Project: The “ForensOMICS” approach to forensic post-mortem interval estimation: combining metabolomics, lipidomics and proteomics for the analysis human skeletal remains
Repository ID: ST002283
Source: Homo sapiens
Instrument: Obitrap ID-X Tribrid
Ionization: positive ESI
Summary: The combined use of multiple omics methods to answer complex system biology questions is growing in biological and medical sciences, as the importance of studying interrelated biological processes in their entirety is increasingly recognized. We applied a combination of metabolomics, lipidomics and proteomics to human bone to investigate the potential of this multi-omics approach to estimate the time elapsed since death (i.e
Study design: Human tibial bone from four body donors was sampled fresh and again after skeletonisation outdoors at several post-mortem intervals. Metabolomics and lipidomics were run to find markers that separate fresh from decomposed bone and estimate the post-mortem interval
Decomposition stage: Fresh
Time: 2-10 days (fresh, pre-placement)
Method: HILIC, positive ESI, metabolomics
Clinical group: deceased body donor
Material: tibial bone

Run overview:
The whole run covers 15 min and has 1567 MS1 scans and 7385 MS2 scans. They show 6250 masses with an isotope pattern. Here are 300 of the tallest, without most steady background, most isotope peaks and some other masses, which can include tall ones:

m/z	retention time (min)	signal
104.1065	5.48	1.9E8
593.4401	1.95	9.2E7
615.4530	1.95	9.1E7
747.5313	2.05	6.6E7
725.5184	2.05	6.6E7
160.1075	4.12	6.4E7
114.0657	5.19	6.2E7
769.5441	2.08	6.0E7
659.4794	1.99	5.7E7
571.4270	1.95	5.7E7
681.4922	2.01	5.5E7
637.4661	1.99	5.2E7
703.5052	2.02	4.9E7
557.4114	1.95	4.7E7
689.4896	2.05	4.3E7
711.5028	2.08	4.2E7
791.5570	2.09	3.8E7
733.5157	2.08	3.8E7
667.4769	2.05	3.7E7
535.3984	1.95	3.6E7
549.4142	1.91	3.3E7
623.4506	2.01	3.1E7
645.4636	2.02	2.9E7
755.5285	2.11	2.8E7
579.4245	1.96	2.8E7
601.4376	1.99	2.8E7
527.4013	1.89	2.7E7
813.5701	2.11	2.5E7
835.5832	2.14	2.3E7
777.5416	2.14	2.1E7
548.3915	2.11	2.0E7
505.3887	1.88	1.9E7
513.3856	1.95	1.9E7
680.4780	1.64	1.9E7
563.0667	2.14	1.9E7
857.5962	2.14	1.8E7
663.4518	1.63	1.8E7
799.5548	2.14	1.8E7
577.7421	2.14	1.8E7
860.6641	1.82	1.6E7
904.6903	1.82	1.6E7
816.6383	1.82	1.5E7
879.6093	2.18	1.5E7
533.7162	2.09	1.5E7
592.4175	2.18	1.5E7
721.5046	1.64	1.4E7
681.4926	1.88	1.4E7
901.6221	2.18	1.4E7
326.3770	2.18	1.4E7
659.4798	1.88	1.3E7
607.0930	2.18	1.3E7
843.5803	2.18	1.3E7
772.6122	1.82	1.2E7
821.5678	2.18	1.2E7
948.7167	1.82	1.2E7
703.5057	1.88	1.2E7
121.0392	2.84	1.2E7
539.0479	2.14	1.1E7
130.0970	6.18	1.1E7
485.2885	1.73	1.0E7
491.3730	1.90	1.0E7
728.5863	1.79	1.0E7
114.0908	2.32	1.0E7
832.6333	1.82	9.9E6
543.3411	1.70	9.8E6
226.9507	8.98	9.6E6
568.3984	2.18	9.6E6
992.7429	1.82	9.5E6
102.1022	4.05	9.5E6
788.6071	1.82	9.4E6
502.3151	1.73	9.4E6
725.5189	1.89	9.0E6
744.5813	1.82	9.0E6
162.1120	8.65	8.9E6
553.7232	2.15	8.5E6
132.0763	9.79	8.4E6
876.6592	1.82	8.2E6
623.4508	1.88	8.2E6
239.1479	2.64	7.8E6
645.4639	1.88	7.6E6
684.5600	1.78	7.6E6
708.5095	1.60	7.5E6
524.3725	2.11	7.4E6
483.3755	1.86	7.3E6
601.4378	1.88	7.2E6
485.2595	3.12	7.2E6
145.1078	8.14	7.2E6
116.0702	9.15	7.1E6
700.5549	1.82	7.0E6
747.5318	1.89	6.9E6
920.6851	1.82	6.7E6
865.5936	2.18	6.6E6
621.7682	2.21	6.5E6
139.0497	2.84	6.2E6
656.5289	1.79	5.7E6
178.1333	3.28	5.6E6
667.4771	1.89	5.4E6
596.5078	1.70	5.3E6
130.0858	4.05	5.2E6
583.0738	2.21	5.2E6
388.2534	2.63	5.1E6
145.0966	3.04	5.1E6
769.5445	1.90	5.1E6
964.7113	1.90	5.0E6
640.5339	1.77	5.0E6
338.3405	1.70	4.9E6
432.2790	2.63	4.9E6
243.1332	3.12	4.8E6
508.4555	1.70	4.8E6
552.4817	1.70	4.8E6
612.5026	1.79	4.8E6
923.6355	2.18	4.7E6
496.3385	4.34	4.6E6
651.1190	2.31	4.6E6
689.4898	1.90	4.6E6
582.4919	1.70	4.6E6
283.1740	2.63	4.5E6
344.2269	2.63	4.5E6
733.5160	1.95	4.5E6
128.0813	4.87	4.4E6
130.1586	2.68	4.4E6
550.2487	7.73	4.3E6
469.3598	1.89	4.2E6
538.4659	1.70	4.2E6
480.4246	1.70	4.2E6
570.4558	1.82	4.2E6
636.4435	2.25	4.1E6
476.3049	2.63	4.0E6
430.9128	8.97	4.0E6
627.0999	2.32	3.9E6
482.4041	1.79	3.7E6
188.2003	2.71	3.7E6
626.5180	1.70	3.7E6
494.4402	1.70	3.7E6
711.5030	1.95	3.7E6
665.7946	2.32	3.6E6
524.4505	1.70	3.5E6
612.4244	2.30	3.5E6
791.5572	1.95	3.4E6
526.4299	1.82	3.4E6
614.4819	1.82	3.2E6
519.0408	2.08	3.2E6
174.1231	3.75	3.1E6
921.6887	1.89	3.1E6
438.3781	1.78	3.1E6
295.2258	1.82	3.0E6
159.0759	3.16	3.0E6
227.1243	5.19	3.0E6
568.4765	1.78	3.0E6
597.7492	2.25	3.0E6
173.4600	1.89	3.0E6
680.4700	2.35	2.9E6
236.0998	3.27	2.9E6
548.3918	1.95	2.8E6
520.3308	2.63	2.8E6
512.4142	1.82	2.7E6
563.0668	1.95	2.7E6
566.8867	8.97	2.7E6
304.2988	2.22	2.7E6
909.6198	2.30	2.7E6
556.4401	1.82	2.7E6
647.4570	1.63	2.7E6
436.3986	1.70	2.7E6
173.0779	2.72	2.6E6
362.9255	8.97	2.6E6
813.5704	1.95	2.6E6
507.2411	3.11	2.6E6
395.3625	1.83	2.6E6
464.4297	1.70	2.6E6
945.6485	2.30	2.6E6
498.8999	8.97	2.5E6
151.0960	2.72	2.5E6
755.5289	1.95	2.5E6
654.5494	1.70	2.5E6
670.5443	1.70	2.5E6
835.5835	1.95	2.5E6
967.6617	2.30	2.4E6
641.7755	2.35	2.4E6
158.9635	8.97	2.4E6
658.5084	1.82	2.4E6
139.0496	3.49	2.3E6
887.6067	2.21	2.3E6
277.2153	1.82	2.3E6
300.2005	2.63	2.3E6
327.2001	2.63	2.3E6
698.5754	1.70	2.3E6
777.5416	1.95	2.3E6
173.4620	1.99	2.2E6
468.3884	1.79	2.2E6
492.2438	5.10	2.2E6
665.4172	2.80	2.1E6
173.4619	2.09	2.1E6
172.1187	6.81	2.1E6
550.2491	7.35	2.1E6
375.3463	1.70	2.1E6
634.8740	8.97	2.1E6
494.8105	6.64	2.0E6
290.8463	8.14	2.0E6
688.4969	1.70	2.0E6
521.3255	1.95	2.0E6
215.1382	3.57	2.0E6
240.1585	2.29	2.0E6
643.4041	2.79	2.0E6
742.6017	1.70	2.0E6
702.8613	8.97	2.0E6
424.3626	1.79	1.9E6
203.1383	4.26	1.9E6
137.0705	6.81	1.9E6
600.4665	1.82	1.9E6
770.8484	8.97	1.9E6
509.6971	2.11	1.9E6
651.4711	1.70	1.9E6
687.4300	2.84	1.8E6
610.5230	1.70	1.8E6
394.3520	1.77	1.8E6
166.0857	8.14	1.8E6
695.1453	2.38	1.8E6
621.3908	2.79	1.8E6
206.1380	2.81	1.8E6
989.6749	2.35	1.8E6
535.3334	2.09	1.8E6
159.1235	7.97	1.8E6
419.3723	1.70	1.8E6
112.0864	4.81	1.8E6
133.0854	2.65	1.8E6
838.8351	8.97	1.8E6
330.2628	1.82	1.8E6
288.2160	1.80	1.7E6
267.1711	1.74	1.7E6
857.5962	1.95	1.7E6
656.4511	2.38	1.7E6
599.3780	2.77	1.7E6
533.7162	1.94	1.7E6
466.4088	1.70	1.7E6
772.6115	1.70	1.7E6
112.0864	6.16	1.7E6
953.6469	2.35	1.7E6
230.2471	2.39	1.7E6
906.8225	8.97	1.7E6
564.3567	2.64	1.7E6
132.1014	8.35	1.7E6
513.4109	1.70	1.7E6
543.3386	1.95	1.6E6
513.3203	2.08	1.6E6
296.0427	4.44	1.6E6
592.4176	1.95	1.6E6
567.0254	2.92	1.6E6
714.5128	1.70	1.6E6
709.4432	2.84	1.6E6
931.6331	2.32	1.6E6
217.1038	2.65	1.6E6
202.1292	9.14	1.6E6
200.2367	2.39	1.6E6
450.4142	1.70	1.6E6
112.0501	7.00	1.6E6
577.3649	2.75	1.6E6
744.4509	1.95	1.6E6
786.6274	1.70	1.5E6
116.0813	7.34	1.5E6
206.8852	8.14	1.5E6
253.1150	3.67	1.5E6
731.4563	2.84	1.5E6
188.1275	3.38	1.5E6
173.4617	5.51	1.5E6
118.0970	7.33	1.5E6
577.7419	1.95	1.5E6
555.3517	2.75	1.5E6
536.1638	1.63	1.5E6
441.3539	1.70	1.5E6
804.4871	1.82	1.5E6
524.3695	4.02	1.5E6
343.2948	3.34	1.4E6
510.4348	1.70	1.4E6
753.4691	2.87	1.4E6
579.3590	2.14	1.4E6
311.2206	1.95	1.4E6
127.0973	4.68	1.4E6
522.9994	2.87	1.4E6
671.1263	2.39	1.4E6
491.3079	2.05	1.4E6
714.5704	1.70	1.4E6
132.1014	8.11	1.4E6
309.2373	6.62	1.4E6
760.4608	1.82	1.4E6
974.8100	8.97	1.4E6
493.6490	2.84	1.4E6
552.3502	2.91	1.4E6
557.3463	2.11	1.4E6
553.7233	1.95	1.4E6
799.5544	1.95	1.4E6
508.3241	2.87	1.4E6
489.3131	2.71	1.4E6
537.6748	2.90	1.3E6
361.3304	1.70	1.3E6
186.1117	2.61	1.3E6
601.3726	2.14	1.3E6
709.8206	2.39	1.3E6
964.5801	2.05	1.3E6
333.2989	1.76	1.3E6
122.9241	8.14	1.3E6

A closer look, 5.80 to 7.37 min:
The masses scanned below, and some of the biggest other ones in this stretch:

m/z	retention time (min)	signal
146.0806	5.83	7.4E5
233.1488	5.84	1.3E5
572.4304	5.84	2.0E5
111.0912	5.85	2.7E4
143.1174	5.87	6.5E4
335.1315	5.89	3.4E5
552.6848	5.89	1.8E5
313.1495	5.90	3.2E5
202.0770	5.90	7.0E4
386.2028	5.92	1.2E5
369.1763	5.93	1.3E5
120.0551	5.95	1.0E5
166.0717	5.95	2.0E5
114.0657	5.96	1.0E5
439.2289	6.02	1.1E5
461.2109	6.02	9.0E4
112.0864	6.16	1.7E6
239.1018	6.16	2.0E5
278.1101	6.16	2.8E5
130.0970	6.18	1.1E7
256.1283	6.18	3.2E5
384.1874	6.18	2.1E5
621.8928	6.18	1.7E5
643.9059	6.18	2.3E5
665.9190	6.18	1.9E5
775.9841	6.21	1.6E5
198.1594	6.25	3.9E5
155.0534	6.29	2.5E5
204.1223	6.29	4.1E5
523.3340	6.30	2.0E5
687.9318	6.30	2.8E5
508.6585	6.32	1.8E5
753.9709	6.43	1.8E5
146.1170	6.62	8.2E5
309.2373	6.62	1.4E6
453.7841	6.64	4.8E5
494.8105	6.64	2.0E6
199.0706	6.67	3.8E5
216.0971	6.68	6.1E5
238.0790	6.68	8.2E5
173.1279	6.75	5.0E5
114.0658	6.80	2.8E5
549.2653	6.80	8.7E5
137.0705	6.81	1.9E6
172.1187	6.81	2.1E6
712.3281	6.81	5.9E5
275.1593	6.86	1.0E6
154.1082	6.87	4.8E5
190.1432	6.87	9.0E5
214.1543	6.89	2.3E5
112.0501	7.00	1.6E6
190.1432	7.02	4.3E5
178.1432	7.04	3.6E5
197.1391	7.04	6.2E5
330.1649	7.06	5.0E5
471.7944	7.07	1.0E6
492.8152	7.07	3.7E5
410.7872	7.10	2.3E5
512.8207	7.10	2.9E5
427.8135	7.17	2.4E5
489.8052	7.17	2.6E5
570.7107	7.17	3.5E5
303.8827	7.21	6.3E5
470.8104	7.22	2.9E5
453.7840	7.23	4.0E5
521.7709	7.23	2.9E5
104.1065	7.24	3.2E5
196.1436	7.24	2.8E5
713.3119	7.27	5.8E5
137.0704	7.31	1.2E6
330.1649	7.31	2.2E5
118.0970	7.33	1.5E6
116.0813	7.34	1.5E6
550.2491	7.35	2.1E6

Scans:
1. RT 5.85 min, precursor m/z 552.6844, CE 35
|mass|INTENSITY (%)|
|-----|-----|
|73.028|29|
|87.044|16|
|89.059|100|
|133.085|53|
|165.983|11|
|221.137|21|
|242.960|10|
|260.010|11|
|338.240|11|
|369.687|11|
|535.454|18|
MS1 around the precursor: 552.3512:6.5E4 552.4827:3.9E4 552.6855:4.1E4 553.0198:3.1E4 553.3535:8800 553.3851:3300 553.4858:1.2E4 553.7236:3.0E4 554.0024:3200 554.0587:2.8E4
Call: Not annotated. The spectrum may be mixed.

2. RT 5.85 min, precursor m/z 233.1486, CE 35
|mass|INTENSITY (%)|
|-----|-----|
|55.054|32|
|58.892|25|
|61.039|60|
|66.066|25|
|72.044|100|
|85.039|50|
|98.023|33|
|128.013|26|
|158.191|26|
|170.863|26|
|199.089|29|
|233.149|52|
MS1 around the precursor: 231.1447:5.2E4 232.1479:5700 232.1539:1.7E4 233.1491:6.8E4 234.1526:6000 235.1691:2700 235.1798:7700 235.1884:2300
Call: Ion C10H21N2O4+, likely [M+H]+ of C10H20N2O4; structure open. Estimated probability 0.74.
Assigned peaks:
233.149 precursor
98.023 C4H4NO2+
85.039 C3H5N2O+
72.044 C3H6NO+
55.054 C4H7+

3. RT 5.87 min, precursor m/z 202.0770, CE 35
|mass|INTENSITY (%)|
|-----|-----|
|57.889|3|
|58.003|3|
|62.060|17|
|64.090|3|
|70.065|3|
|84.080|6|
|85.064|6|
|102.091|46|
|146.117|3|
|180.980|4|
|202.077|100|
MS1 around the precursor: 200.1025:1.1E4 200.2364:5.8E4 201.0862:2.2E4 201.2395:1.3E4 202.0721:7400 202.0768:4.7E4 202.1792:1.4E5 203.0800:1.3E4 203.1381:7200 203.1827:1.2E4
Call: No annotation. The spectrum may be mixed.

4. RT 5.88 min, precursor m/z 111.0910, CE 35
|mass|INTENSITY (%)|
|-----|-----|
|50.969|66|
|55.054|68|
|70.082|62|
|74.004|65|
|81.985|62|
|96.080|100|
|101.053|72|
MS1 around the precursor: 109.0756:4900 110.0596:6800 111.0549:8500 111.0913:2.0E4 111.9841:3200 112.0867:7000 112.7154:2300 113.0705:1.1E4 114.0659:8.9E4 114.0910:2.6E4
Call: Ion formula C6H11N2+; adduct and structure open. A better scan would help confirm this. Much of the strong signal is not assigned to this ion.

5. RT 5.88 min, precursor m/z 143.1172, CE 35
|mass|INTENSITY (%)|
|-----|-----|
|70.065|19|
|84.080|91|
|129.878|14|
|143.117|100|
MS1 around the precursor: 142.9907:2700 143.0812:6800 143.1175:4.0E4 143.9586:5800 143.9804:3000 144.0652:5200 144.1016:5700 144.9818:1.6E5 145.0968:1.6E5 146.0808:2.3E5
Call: Ion C7H15N2O+, likely [M+H]+ of C7H14N2O; structure open. Estimated probability 0.76.
Assigned peaks:
143.117 precursor
84.080 C5H10N+ (loss of C2H5NO)
70.065 C4H8N+ (loss of C3H7NO)

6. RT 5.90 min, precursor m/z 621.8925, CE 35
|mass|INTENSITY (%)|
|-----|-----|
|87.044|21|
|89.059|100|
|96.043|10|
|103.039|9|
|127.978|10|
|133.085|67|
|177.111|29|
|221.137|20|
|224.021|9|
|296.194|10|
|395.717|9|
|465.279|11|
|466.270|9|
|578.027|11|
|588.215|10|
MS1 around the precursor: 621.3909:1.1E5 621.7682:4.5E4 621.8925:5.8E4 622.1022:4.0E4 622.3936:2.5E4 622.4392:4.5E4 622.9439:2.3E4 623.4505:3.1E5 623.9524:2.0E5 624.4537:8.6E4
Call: Candidate ion formulas, none certain: C13H15BrClKN3O16+ 0.65. Top candidate: [M+K]+ of C13H15BrClN3O16. Under C13H15BrClKN3O16+: assigned product ions: 133.085 C6H13O3+, 103.039 C4H7O3+, 96.043 C5H6NO+, 89.059 C4H9O2+, 87.044 C4H7O2+. The spectrum may be mixed.

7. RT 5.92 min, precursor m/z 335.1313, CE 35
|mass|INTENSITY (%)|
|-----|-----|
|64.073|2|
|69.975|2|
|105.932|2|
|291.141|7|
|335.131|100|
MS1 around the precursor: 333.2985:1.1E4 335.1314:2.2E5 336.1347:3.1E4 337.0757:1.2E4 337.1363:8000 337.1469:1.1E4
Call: Ion C13H20N4NaO5+, likely [M+Na]+ of C13H20N4O5; structure open. A better scan would help confirm this. Estimated probability 0.90.
Assigned peaks:
335.131 precursor
291.141 C12H20N4NaO3+ (loss of CO2)

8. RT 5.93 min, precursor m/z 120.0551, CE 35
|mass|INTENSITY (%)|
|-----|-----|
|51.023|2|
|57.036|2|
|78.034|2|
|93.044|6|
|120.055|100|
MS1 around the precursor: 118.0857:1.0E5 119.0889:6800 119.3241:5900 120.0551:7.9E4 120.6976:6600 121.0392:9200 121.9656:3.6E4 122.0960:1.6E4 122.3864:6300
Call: Ion C6H6N3+, likely [M+H]+ of C6H5N3; structure open. Estimated probability 0.88.
Assigned peaks:
120.055 precursor
93.044 C5H5N2+ (loss of HCN)
78.034 C5H4N+ (loss of CH2N2)
51.023 C4H3+ (loss of C2H3N3)
Chance of each structure for C6H5N3 [M+H]+:
imidazo[1,2-a]pyrazine, c1cn2ccnc2cn1 (26%)
1H-imidazo[4,5-b]pyridine, c1cnc2nc[nH]c2c1 (7%)
[1,2,4]triazolo[1,5-a]pyridine, c1ccn2ncnc2c1 (3%)
other (64%)

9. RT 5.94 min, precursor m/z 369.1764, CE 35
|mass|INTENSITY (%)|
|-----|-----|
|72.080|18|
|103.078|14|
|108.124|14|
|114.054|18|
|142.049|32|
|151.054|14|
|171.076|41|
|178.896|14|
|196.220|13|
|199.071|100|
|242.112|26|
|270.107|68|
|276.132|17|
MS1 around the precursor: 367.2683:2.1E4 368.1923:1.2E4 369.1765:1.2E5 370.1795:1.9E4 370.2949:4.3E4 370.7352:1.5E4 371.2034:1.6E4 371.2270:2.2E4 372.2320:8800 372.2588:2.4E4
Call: Tentative composition C26H26P+. May be an in-source fragment. Much of the strong signal is not assigned to this ion.

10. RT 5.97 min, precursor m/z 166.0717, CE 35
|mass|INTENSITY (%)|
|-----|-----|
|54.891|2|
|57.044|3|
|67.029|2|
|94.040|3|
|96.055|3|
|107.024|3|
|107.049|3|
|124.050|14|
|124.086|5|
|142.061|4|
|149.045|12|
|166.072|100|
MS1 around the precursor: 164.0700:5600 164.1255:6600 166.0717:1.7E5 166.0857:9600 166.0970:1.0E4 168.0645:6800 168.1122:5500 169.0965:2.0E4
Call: [M+H]+ of C6H7N5O; best candidate, uncertain: 7-MeG, Cn1cnc2nc(N)nc(O)c21. Estimated probability 0.65. Likely class: Imidazopyrimidines.
Assigned peaks:
166.072 precursor
149.045 C6H5N4O+ (loss of NH3)
124.050 C5H6N3O+ (loss of CH2N2)
107.024 C5H3N2O+ (loss of CH5N3)
96.055 C4H6N3+ (loss of C2H2N2O)
94.040 C4H4N3+ (loss of C2H4N2O)
67.029 C3H3N2+ (loss of C3H5N3O)
57.044 C2H5N2+
Chance of each structure for C6H7N5O [M+H]+:
7-MeG, Cn1cnc2nc(N)nc(O)c21 (65%)
9-Methylguanine, Cn1cnc2c(O)nc(N)nc21 (6%)
other (29%)

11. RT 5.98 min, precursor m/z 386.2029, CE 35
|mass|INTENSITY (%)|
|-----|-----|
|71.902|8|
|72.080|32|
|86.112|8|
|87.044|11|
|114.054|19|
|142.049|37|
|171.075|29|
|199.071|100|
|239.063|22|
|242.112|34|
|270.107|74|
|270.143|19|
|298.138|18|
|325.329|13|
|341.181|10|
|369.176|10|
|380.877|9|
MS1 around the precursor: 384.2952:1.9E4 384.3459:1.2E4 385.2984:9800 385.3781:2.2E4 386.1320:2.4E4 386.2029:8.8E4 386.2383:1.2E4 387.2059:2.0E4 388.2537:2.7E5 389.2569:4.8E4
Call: Losses from the precursor: NH3 to 369.176.

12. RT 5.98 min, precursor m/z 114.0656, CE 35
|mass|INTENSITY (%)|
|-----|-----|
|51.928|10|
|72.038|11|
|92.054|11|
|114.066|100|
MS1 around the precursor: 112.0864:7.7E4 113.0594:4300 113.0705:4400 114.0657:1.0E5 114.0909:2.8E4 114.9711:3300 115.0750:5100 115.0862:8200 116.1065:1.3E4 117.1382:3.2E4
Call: Tentative composition C4H8N3O+.

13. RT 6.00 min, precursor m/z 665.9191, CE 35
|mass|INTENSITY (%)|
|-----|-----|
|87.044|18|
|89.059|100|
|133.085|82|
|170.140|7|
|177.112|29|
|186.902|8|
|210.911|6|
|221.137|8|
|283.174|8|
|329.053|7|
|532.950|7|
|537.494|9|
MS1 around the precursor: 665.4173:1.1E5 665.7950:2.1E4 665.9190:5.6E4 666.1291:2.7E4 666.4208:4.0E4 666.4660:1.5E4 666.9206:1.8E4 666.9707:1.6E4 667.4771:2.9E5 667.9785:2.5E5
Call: Unassigned. The spectrum may be mixed.

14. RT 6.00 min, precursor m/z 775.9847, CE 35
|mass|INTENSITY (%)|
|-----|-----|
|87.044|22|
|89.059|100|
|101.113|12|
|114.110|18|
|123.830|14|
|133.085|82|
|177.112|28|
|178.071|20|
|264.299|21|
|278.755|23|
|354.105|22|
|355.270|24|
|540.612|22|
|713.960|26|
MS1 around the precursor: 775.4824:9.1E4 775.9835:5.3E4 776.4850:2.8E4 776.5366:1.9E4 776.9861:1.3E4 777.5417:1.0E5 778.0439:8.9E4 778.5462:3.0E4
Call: Unassigned. The spectrum may be mixed.

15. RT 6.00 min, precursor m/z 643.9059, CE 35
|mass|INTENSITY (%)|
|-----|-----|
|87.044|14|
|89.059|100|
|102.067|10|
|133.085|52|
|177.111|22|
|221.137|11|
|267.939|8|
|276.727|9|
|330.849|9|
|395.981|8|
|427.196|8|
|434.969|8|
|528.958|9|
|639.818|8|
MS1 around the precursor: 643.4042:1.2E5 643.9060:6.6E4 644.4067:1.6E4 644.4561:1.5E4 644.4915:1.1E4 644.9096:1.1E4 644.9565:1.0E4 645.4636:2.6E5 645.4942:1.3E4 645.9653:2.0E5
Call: Unknown. The spectrum may be mixed.

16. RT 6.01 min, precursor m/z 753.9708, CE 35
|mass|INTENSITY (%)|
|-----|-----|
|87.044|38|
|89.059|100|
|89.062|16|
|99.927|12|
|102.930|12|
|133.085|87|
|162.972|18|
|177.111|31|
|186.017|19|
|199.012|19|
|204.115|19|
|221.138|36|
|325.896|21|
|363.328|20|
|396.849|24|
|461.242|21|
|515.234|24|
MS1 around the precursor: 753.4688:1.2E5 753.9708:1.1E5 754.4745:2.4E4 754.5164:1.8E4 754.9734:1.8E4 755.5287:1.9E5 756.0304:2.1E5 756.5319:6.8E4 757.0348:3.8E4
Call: Unassigned. The spectrum may be mixed.

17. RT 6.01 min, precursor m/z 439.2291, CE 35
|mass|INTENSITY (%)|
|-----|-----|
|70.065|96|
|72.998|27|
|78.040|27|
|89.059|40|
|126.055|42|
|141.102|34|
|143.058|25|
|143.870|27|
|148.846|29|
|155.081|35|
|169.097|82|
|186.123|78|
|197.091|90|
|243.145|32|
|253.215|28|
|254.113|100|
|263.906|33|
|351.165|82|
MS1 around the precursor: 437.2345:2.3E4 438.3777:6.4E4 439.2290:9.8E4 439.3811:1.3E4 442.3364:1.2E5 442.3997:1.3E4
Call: Ion C19H31N6O6+, likely [M+H]+ of C19H30N6O6; structure open. Estimated probability 0.87.
Assigned peaks:
351.165 C16H23N4O5+ (loss of C3H8N2O)
254.113 C11H16N3O4+
197.091 C9H13N2O3+
186.123 C8H16N3O2+
169.097 C8H13N2O2+
155.081 C7H11N2O2+
141.102 C7H13N2O+
126.055 C6H8NO2+
89.059 C4H9O2+
70.065 C4H8N+
Chance of each structure for C19H30N6O6 [M+H]+:
CC(NC(=O)C1CCCN1C(=O)CNC(=O)C(C)NC(=O)C1CCCN1C=O)C(N)=O (in silico) (22%)
other (78%)

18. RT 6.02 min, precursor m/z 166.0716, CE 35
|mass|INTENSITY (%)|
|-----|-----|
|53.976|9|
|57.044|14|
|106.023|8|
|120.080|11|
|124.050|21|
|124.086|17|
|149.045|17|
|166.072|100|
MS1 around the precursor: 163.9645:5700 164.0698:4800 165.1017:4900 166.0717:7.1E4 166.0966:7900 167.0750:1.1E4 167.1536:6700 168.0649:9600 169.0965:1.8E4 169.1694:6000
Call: [M+H]+ of C6H7N5O; best candidate, uncertain: 7-MeG, Cn1cnc2nc(N)nc(O)c21. Estimated probability 0.51.
Assigned peaks:
166.072 precursor
149.045 C6H5N4O+ (loss of NH3)
124.050 C5H6N3O+ (loss of CH2N2)
57.044 C2H5N2+
Chance of each structure for C6H7N5O [M+H]+:
7-MeG, Cn1cnc2nc(N)nc(O)c21 (51%)
9-Methylguanine, Cn1cnc2c(O)nc(N)nc21 (18%)
2-amino-6,7-dihydro-3H-pteridin-4-one, Nc1nc2c(c(=O)[nH]1)=NCCN=2 (6%)
other (25%)

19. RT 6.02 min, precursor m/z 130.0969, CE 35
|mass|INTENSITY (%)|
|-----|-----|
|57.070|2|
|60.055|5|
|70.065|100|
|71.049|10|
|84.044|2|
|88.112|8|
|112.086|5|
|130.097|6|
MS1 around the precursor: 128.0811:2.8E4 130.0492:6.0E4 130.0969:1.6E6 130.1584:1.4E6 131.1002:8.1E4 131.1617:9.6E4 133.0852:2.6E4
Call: Ion C5H12N3O+, likely [M+H]+ of C5H11N3O; structure open. Estimated probability 0.88. The spectrum may be mixed.
Assigned peaks:
130.097 precursor
112.086 C5H10N3+ (loss of H2O)
71.049 C4H7O+ (loss of CH5N3)
70.065 C4H8N+ (loss of CH4N2O)
Chance of each structure for C5H11N3O [M+H]+:
4-guanidinobutanal, N=C(N)NCCCC=O (30%)
2-hydroxypyrrolidine-1-carboximidamide, N=C(N)N1CCCC1O (15%)
other (55%)

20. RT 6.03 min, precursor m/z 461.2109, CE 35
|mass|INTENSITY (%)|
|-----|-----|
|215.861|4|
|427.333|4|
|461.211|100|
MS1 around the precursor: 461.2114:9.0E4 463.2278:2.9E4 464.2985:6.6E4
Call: Elutes with scan 17, and together they fit one molecule, C19H30N6O6, as [M+H]+ there and [M+Na]+ here. So this ion is probably C19H30N6NaO6+.

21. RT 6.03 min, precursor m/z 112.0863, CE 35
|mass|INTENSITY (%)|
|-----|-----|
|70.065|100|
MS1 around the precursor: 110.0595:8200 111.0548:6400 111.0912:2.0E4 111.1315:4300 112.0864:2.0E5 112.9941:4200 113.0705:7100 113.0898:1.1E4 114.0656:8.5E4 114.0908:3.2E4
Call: Comes out with scan 19, and the two masses fit one molecule, C5H11N3O, as [M+H]+ there and [M+H-H2O]+ here. The ion is then C5H10N3+.
Assigned peaks:
70.065 C4H8N+ (loss of CH2N2)

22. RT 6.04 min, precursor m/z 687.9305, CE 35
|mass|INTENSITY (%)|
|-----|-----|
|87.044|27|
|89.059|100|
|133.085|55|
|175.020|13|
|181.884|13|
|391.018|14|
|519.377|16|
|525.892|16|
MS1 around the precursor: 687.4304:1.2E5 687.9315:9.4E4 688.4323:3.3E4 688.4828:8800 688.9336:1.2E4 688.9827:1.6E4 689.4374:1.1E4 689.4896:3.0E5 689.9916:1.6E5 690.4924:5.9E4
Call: No annotation. The spectrum may be mixed.

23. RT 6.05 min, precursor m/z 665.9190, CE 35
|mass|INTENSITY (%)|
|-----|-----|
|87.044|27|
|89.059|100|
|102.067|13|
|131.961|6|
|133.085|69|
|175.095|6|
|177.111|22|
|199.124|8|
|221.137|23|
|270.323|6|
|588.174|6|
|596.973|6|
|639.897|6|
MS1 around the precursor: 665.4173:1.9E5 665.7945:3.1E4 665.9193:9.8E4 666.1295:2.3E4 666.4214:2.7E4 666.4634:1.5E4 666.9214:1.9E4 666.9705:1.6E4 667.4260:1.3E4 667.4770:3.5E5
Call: Unassigned. The spectrum may be mixed.

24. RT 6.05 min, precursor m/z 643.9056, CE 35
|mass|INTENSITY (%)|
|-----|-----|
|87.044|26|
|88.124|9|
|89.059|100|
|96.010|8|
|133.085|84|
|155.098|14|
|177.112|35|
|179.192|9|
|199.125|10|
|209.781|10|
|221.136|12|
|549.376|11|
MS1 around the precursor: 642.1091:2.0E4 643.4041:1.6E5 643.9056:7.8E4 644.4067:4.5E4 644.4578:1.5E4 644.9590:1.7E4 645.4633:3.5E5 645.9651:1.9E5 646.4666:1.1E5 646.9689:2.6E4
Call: Unknown. The spectrum may be mixed.

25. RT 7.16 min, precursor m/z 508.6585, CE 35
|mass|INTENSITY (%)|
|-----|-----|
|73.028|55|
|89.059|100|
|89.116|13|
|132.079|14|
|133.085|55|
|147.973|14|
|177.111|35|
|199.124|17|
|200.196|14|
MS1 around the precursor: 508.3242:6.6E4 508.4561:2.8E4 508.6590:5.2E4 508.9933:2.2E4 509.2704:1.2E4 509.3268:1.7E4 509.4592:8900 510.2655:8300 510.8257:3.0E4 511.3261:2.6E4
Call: No confident match or formula. The spectrum may be mixed.

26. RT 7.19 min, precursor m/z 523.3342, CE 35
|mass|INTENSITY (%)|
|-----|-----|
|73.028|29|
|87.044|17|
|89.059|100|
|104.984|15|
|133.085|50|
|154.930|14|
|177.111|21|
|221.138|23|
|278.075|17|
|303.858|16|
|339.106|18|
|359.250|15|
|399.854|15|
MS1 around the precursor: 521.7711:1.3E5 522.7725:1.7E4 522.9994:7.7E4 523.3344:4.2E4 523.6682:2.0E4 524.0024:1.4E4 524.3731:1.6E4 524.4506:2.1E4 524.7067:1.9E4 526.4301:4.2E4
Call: Candidate ion formulas, none certain: C26H48N2NaO7+ 0.12. The spectrum may be mixed.

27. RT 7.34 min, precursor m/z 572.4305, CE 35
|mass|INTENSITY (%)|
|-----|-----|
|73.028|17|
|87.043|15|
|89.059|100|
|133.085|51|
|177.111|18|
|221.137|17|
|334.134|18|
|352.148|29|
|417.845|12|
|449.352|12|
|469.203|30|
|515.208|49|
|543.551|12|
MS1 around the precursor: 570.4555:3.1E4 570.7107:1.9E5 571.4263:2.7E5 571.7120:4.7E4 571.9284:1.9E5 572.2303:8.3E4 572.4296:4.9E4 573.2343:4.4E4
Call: Unknown. The spectrum may be mixed.

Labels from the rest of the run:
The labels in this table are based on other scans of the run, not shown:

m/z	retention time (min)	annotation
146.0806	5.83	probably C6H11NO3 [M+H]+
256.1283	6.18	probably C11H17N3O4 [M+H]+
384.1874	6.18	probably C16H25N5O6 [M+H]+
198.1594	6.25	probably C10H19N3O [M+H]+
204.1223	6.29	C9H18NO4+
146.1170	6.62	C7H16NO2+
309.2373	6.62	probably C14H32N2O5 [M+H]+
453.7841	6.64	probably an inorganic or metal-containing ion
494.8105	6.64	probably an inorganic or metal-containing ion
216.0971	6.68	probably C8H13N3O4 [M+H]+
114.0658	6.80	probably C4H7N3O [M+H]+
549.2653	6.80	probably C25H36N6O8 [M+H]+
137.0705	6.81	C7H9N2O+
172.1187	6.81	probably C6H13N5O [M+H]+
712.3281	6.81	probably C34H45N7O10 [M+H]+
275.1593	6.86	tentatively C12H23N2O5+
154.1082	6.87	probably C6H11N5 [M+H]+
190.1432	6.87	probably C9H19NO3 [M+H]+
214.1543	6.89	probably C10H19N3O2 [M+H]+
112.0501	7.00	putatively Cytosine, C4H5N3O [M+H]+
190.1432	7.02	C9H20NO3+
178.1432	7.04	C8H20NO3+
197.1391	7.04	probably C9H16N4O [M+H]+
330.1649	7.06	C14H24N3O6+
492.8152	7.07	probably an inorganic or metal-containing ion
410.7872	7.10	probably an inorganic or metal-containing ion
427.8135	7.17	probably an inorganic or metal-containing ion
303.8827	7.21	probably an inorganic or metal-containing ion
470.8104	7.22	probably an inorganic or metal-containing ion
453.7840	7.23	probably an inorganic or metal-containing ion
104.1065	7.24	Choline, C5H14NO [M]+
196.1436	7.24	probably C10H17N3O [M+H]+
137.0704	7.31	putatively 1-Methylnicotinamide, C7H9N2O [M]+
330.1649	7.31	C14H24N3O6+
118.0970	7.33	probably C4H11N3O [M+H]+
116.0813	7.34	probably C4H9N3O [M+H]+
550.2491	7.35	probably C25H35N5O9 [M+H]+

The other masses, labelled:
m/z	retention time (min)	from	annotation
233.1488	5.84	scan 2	probably C10H20N2O4 [M+H]+
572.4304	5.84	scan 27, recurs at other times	unknown (perhaps background, or a peak's tail)
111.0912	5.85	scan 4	probably C6H11N2+ (the spectrum may be mixed)
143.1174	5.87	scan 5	probably C7H14N2O [M+H]+
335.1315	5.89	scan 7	probably C13H20N4O5 [M+Na]+
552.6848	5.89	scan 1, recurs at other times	unknown (perhaps background, or a peak's tail)
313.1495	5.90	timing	probably [M+H]+ of the molecule that gives 335.1315 (C13H20N4O5)
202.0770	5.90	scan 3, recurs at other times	unknown (perhaps background, or a peak's tail)
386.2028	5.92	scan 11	unknown
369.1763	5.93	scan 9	tentatively C26H26P+ (the spectrum may be mixed)
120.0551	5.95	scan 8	probably C6H5N3 [M+H]+
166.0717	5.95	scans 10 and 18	tentatively 7-MeG, C6H7N5O [M+H]+
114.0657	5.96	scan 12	tentatively C4H8N3O+
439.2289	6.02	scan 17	probably C19H30N6O6 [M+H]+
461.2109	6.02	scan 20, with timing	probably [M+Na]+ of the molecule that gives 439.2289 (C19H30N6O6)
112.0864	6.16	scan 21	probably C5H10N3+
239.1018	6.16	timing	probably [M+H-NH3]+ of the molecule that gives 256.1283 (C11H17N3O4)
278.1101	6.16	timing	probably [M+Na]+ of the molecule that gives 256.1283 (C11H17N3O4)
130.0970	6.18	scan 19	probably C5H11N3O [M+H]+ (the spectrum may be mixed)
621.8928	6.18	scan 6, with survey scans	probably an isotope peak of 621.3909
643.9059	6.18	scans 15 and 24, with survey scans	probably an isotope peak of 643.4041
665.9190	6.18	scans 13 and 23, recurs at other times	unknown (perhaps background, or a peak's tail)
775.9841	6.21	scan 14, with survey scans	probably an isotope peak of 775.4823
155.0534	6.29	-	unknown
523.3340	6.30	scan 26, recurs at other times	unknown (perhaps background, or a peak's tail)
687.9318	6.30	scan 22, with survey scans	probably an isotope peak of 687.4303
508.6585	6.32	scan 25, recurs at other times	unknown (perhaps background, or a peak's tail)
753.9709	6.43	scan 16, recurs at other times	unknown (perhaps background, or a peak's tail)
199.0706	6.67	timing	probably [M+H-NH3]+ of the molecule that gives 216.0971 (C8H13N3O4)
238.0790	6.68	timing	probably [M+Na]+ of the molecule that gives 216.0971 (C8H13N3O4)
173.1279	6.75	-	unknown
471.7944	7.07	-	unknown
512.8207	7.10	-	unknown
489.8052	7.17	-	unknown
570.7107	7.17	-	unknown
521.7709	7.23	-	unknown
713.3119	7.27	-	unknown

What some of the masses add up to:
- At 5.89 min, 2 masses probably come from one molecule, C13H20N4O5: 335.1315 [M+Na]+ and 313.1495 [M+H]+.
- At 6.02 min, 2 masses probably come from one molecule, C19H30N6O6: 439.2289 [M+H]+ and 461.2109 [M+Na]+.
- At 6.18 min, 3 masses probably come from one molecule, C11H17N3O4: 256.1283 [M+H]+, 278.1101 [M+Na]+ and 239.1018 [M+H-NH3]+.
- At 6.68 min, 3 masses probably come from one molecule, C8H13N3O4: 216.0971 [M+H]+, 238.0790 [M+Na]+ and 199.0706 [M+H-NH3]+.